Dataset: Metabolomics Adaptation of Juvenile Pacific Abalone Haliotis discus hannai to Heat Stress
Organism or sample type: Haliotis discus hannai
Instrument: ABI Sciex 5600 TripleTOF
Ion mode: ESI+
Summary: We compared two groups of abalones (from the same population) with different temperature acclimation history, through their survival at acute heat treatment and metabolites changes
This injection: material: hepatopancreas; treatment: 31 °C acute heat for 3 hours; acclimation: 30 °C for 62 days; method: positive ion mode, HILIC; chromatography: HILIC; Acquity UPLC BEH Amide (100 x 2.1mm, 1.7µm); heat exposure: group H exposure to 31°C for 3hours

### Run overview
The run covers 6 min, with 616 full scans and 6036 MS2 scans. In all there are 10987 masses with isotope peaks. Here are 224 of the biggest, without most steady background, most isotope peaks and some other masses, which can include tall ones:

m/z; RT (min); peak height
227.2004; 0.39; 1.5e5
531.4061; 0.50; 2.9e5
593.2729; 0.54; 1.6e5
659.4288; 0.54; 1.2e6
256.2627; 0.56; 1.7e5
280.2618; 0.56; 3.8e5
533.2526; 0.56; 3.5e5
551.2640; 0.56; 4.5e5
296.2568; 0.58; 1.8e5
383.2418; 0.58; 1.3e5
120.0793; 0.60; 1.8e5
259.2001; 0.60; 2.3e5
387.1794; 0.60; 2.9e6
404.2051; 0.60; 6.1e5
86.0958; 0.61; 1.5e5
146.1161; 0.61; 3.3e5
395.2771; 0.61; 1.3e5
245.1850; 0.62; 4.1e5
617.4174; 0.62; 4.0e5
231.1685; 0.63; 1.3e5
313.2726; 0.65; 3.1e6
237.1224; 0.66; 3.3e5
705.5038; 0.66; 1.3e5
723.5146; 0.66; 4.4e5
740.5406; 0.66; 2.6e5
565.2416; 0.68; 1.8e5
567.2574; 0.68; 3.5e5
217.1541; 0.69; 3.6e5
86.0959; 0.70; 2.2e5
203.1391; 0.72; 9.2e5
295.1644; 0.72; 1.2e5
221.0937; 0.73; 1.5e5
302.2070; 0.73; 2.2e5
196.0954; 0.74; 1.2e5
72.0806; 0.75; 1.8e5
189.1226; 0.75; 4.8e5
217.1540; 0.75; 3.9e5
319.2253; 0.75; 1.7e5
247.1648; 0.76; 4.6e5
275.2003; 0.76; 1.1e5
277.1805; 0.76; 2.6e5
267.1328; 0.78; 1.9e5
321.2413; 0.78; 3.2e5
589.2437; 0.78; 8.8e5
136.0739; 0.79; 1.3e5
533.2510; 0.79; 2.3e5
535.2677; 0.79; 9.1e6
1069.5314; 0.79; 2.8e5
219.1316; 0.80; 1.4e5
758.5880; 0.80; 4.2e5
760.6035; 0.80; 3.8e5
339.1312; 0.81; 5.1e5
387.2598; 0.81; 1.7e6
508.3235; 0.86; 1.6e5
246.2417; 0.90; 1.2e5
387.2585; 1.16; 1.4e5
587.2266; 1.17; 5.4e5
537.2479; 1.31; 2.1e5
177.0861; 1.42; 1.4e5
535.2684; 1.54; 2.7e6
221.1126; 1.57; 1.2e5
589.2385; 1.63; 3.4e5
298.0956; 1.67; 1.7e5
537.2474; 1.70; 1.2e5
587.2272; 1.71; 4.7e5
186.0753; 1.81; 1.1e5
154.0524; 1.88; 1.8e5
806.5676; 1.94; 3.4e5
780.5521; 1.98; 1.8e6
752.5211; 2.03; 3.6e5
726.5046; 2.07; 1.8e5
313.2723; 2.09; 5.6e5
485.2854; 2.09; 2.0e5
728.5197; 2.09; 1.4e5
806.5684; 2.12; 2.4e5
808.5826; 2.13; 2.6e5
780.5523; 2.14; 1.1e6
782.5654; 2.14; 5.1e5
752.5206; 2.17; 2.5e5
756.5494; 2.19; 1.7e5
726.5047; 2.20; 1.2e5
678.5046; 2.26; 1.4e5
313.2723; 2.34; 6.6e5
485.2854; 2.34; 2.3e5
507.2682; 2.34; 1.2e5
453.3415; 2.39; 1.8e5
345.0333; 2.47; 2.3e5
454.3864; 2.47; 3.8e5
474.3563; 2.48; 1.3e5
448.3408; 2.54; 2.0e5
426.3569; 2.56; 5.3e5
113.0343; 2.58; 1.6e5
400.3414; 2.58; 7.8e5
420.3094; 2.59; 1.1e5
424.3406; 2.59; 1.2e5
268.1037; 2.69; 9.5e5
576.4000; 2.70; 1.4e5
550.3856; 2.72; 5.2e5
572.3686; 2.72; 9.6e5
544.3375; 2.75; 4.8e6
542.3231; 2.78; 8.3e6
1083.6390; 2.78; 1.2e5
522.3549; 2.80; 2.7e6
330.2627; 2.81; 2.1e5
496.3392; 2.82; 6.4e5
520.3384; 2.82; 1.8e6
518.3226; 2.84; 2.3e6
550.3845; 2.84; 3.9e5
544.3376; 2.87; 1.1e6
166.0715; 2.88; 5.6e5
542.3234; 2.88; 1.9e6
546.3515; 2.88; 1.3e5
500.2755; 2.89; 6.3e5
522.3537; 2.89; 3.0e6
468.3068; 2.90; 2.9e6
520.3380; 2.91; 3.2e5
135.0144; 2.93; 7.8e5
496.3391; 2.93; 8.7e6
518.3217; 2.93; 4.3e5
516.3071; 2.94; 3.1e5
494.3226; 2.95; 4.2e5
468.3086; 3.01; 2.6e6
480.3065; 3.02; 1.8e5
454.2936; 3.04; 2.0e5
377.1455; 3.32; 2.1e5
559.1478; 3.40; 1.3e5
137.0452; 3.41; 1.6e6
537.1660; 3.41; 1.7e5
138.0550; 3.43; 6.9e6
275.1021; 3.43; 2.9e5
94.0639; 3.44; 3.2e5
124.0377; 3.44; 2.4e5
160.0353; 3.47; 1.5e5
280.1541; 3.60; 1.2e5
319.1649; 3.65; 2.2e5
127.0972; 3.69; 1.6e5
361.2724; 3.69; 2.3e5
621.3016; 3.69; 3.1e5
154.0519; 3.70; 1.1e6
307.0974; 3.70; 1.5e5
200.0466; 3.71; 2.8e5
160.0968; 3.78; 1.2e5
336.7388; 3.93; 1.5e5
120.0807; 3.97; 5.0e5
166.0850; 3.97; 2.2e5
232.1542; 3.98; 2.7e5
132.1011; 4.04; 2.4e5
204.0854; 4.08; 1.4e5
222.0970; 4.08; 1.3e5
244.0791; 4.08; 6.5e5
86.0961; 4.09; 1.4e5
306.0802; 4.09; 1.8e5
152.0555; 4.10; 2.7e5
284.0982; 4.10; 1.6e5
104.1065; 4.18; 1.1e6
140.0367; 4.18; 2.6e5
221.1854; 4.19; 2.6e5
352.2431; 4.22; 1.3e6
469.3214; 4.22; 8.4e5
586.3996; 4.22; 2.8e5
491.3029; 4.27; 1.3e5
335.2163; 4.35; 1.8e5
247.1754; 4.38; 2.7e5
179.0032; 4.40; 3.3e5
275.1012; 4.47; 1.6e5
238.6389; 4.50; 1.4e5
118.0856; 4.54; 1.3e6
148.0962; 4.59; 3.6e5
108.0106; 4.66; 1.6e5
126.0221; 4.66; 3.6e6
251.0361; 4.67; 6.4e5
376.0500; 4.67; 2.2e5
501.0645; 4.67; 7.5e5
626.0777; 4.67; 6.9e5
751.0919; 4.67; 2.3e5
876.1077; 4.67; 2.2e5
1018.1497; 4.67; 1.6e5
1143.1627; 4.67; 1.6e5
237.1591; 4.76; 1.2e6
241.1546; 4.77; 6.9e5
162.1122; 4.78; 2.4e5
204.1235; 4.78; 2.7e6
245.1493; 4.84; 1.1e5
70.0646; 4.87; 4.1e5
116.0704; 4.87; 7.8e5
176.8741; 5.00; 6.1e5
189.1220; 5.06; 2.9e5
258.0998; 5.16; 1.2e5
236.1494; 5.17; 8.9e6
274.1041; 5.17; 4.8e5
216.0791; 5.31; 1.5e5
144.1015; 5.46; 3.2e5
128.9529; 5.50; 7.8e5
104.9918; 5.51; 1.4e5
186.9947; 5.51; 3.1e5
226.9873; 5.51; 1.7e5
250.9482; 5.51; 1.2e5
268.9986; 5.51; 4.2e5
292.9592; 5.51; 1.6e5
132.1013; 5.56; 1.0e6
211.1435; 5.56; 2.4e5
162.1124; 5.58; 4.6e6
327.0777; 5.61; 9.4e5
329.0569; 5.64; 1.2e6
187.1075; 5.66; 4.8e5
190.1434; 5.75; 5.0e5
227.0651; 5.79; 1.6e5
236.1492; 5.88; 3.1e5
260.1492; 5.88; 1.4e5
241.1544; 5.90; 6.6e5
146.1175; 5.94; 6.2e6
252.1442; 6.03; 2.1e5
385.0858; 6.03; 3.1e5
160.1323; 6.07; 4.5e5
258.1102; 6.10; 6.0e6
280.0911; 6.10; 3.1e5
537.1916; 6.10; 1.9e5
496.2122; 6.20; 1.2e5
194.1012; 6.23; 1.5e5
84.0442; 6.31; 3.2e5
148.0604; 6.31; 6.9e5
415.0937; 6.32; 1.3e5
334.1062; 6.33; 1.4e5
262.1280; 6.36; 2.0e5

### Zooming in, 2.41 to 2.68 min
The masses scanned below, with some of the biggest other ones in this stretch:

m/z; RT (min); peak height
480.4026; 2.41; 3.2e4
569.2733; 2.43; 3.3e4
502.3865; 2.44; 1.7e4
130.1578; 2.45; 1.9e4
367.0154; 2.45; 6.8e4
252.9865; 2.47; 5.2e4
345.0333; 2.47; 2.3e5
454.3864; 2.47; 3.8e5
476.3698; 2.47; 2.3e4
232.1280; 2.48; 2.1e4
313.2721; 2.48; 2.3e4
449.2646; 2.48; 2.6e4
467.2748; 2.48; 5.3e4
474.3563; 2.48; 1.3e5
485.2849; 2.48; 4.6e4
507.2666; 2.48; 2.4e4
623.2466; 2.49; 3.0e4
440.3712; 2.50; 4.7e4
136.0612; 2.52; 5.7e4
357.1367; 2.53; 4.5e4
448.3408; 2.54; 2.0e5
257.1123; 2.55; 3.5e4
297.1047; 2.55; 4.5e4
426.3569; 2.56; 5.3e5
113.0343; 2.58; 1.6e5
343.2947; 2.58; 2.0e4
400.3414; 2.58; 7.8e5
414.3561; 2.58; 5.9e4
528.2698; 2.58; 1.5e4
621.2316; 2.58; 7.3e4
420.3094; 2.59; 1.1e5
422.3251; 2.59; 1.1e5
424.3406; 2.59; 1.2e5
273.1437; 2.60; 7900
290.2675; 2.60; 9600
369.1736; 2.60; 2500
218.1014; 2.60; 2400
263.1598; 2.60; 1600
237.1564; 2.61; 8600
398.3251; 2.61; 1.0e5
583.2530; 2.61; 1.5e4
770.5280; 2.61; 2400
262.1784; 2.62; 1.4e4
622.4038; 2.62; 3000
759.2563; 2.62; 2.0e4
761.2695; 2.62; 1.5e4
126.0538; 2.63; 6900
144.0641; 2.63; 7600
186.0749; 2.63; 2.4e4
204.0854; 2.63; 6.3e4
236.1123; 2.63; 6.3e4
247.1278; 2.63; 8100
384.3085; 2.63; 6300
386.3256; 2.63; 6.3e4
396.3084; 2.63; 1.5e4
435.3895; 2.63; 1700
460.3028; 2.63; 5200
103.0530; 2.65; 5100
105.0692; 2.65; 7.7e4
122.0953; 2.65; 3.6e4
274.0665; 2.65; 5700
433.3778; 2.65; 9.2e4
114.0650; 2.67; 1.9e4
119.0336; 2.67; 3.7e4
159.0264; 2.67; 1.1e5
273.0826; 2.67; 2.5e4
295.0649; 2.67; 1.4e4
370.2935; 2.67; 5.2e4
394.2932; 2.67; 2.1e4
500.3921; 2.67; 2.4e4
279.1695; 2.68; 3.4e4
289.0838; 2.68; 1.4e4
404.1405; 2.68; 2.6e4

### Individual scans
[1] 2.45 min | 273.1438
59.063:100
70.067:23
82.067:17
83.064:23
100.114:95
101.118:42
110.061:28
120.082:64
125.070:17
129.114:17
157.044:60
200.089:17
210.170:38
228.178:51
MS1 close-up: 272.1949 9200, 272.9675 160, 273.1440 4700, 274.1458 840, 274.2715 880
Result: Mass differences fit C8H13NO5 to 70.067. By mass alone: 120.082 C8H10N+, 100.114 C6H14N+, 82.067 C5H8N+, 70.067 C4H8N+. Often a marker: 120.082 (phenylalanine immonium), 70.067 (proline immonium); isomers are possible. No formula scored well. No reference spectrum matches.

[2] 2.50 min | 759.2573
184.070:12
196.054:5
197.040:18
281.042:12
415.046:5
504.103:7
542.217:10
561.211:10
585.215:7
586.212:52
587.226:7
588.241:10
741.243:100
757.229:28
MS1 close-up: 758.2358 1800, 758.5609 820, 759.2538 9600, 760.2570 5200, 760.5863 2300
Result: Candidate ion formulas, none certain: C43H39N2O11+, score 0.26. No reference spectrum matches.

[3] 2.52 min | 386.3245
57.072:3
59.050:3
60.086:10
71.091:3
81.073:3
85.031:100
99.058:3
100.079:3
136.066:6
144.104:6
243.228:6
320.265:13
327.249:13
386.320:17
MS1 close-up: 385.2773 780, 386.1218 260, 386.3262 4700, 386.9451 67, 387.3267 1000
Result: Tentative composition C22H44NO4+. Much of the strong signal is not assigned to this ion.

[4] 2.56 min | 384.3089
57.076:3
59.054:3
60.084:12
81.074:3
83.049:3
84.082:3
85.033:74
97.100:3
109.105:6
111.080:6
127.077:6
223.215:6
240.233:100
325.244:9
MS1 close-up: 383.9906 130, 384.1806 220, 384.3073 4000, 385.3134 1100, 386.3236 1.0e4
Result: Tentative composition C22H42NO4+. Class: Fatty Acyls.
Fragment ions:
  240.233 = C15H30NO+
  127.077 = C7H11O2+

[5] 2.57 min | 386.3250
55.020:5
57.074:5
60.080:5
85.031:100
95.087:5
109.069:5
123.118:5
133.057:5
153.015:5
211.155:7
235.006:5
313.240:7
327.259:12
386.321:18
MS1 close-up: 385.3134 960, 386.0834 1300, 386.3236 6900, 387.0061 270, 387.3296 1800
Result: Tentative composition C22H44NO4+. Much of the strong signal is not assigned to this ion.

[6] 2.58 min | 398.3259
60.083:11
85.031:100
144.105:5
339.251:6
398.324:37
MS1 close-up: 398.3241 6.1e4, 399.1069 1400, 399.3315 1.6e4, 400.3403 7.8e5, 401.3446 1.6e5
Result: Tentative composition C23H44NO4+. This spectrum alone may not be enough to confirm it. Much of the strong signal is not assigned to this ion.

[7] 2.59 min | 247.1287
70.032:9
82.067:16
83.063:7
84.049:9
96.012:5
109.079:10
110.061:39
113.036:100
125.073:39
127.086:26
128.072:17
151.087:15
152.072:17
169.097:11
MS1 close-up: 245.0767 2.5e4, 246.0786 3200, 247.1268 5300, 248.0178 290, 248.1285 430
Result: Likely formula C10H18N2O5 ([M+H]+, ion C10H19N2O5+).
Fragment ions:
  169.097 = C8H13N2O2+ (loss of C2H6O3)
  152.072 = C8H10NO2+
  151.087 = C8H11N2O+
  128.072 = C6H10NO2+
  125.073 = C6H9N2O+
  113.036 = C4H5N2O2+
  110.061 = C6H8NO+
  82.067 = C5H8N+
Ranked candidates for C10H18N2O5 [M+H]+:
  CC(=O)NC1C(O)OC(C)C(O)C1NC(C)=O: 13%
  2,4-diacetamido-2,4,6-trideoxy-altrose, CC(=O)NC1C(C)OC(O)C(NC(C)=O)C1O: 11%
  not listed: 76%

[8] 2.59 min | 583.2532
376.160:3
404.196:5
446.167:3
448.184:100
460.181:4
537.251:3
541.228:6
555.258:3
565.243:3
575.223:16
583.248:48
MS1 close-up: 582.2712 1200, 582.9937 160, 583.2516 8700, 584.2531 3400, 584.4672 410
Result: Candidate ion formulas, none certain: C27H39N2O12+, score 0.12. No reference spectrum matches.

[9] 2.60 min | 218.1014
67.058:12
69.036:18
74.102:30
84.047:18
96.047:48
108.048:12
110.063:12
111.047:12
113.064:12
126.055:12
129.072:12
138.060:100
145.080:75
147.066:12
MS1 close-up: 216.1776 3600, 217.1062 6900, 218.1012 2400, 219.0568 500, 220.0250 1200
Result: Tentative composition C9H16NO5+. Much of the strong signal is not assigned to this ion.

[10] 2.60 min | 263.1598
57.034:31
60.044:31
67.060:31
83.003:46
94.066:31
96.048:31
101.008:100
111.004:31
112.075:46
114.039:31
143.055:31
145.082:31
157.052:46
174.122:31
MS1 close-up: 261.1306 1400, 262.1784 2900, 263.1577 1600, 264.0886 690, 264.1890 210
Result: By mass alone: 60.044 C2H6NO+, 57.034 C3H5O+. No formula scored well. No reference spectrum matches.

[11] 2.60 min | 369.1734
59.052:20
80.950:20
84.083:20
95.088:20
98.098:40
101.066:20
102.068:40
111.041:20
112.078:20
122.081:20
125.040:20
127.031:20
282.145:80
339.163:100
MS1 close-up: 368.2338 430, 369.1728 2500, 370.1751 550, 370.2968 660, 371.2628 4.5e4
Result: By mass alone: 122.081 C4H12NO3+, 98.098 C6H12N+, 95.088 C7H11+, 84.083 C5H10N+. Often a marker: 84.083 (lysine or pipecolate immonium); isomers are possible. No formula scored well. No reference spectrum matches.

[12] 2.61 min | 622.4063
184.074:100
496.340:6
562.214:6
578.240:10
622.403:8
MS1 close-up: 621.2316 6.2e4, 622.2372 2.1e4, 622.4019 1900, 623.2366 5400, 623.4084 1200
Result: Likely the lipid PC 23:1;O (C31H60NO9P, [M+H]+). The spectrum may be mixed.
Fragment ions:
  496.340 = C24H51NO7P+
  184.074 = C5H15NO4P+

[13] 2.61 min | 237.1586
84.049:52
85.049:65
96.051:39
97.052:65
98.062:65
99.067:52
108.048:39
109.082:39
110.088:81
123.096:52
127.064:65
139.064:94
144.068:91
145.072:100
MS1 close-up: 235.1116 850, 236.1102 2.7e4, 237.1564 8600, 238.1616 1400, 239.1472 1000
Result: By mass alone: 98.062 C5H8NO+. No formula scored well. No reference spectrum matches.

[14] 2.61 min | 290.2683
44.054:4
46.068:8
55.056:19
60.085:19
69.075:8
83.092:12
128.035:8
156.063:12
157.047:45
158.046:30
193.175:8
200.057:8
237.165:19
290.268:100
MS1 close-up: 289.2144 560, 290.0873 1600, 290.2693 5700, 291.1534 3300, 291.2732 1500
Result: No formula scored well. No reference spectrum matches.

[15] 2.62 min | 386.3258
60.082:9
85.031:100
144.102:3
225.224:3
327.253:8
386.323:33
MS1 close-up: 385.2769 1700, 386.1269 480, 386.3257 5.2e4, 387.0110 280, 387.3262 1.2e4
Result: The ion is C22H44NO4+. Much of the strong signal is not assigned to this ion.

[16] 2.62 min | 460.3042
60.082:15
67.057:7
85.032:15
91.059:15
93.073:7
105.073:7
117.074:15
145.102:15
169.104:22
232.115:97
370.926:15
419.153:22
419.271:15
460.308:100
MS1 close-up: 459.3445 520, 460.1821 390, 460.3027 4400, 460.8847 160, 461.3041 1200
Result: By mass alone: 145.102 C11H13+, 60.082 C3H10N+. No formula scored well. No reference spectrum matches.

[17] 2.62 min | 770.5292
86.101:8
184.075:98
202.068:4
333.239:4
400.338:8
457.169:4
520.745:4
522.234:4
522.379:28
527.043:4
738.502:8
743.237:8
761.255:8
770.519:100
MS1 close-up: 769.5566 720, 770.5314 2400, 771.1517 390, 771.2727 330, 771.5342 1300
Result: A weak lead: PC 34:4;O, C42H76NO9P, [M+H]+.
Fragment ions:
  202.068 = C15H8N+

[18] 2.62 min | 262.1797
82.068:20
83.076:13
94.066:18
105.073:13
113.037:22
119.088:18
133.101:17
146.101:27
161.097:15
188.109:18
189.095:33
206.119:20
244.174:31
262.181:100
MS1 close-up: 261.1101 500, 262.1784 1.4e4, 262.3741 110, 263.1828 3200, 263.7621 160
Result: Tentative composition C16H24NO2+.

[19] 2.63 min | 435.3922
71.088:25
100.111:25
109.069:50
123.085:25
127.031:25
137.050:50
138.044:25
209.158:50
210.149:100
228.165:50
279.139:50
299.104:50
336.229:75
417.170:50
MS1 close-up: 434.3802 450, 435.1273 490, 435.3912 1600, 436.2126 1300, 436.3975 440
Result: By mass alone: 100.111 C6H14N+, 71.088 C5H11+. No formula scored well. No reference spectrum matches.

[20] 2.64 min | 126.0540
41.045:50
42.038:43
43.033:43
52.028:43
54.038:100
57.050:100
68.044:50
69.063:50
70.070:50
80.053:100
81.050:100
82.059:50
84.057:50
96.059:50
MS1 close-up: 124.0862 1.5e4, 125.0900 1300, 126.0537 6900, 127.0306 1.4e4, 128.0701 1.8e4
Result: Tentative composition C6H8NO2+. This ion alone may not settle the call. Much of the strong signal is not assigned to this ion.

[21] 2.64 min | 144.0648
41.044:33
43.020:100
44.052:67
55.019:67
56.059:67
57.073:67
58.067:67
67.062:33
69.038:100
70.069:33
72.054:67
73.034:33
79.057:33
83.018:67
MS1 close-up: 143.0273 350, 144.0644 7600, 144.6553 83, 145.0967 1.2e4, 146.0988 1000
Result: Tentative composition C6H10NO3+. Much of the strong signal is not assigned to this ion.

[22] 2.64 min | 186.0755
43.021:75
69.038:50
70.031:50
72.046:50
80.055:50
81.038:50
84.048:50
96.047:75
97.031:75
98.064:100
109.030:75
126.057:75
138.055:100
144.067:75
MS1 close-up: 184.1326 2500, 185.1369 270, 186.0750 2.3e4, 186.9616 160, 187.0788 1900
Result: The ion is C8H12NO4+. Much of the strong signal is not assigned to this ion.

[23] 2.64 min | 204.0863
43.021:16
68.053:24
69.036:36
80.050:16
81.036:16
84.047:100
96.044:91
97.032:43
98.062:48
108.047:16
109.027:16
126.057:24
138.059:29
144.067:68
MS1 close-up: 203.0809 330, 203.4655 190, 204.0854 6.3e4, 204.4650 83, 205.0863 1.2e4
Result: The ion is C8H14NO5+. This ion alone may not settle the call. Much of the strong signal is not assigned to this ion.

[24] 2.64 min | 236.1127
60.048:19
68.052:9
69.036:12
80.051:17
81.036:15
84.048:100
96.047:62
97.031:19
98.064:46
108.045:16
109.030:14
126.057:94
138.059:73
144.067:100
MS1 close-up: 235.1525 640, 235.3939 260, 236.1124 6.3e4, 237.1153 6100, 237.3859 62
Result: Tentative composition C9H18NO6+. This ion alone may not settle the call.
Fragment ions:
  144.067 = C6H10NO3+ (loss of C3H8O3)
  126.057 = C6H8NO2+
  109.030 = C6H5O2+
  108.045 = C6H6NO+
  96.047 = C5H6NO+
  80.051 = C5H6N+

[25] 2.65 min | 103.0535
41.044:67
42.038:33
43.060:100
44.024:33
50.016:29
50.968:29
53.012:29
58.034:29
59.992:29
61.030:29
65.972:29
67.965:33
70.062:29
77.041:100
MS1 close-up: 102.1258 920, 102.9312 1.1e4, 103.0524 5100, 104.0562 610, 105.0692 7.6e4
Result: The ion is C8H7+. Possibly formed in the source. Much of the strong signal is not assigned to this ion. The spectrum may be mixed.

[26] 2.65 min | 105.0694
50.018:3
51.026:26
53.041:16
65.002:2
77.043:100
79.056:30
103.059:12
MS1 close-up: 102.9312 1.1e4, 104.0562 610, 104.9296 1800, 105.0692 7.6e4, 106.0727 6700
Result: The ion is C8H9+. This ion alone may not settle the call. Much of the strong signal is not assigned to this ion.

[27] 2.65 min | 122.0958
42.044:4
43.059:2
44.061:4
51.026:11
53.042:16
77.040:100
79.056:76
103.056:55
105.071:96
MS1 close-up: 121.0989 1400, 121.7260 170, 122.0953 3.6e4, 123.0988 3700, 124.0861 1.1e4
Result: Neutral formula C8H11N ([M+H]+); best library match Phenethylamine, SMILES c1ccc(CCN)cc1. The isomer Phenylethylamine (CC(N)c1ccccc1) fits about as well.
Fragment ions:
  105.071 = C8H9+ (loss of NH3)
  79.056 = C6H7+ (loss of C2H5N)
  77.040 = C6H5+ (loss of C2H7N)

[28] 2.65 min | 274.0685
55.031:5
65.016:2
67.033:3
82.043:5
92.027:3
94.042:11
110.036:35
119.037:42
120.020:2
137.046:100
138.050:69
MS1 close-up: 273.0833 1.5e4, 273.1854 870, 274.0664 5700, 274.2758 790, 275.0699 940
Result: Candidate ion formulas, none certain: C12H11F3NO3+, score 0.23. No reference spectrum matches.

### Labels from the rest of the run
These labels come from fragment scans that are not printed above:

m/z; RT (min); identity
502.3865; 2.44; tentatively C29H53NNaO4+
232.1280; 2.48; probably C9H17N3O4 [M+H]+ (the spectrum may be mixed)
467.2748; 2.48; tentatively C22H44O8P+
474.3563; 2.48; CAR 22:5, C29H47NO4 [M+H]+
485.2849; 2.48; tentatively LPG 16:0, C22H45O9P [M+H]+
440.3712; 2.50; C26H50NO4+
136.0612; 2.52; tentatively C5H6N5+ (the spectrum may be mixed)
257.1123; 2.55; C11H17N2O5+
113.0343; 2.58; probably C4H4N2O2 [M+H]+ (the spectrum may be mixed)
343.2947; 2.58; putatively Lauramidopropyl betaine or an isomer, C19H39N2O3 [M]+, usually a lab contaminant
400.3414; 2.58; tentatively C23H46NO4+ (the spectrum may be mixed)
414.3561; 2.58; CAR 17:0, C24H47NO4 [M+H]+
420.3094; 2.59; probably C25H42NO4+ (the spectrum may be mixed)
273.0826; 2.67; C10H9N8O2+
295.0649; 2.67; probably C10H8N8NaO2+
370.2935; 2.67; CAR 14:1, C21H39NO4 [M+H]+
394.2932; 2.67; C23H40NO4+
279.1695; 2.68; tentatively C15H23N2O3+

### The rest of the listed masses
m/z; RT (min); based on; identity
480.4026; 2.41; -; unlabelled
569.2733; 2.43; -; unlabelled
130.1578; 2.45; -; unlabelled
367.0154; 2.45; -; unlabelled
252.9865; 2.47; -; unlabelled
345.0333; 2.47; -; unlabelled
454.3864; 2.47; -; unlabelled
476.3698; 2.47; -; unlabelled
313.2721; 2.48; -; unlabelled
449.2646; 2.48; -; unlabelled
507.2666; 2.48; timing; probably [M+Na]+ of the molecule that gives 485.2849 (tentatively LPG 16:0)
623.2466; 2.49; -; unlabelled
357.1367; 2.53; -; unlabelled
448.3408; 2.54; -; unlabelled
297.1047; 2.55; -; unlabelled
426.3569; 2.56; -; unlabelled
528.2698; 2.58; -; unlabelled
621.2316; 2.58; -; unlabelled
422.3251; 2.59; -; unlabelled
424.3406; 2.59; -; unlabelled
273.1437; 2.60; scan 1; unlabelled
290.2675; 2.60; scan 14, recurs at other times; unlabelled (perhaps background, or a peak's tail)
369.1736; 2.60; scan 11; unlabelled
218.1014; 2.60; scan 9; tentatively C9H16NO5+ (the spectrum may be mixed)
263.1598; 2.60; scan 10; unlabelled
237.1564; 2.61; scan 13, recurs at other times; unlabelled (perhaps background, or a peak's tail)
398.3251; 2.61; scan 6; tentatively C23H44NO4+ (the spectrum may be mixed)
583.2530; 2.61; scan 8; unlabelled
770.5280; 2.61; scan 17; tentatively PC 34:4;O, C42H76NO9P [M+H]+
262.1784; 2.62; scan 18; tentatively C16H24NO2+
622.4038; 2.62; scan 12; likely PC 23:1;O, C31H60NO9P [M+H]+ (the spectrum may be mixed)
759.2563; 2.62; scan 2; unlabelled
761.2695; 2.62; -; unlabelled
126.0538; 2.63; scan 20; tentatively C6H8NO2+ (the spectrum may be mixed)
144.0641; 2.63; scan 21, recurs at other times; tentatively C6H10NO3+ (the spectrum may be mixed) (perhaps background, or a peak's tail)
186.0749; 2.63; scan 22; probably C8H12NO4+ (the spectrum may be mixed)
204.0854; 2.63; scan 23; probably C8H14NO5+ (the spectrum may be mixed)
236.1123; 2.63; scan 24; tentatively C9H18NO6+
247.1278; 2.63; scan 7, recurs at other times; probably C10H18N2O5 [M+H]+ (perhaps background, or a peak's tail)
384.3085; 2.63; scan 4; tentatively C22H42NO4+
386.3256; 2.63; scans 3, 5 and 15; tentatively C22H44NO4+ (the spectrum may be mixed)
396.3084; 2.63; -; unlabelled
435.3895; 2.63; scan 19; unlabelled
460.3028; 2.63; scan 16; unlabelled
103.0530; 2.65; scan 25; probably C8H7+ (the spectrum may be mixed)
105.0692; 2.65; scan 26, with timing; probably [M+H-NH3]+ of the molecule that gives 122.0953 (putatively Phenethylamine or an isomer)
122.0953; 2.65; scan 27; putatively Phenethylamine or an isomer, C8H11N [M+H]+
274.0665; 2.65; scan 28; unlabelled
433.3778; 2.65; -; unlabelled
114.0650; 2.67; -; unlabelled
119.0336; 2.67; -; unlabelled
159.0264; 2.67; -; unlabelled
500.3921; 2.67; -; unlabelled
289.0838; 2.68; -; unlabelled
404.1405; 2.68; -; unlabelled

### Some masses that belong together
- At 2.48 min, 2 masses probably come from one molecule, tentatively LPG 16:0 (C22H45O9P): 485.2849 [M+H]+ and 507.2666 [M+Na]+.
- At 2.65 min, 2 masses probably come from one molecule, putatively Phenethylamine or an isomer (C8H11N): 122.0953 [M+H]+ and 105.0692 [M+H-NH3]+.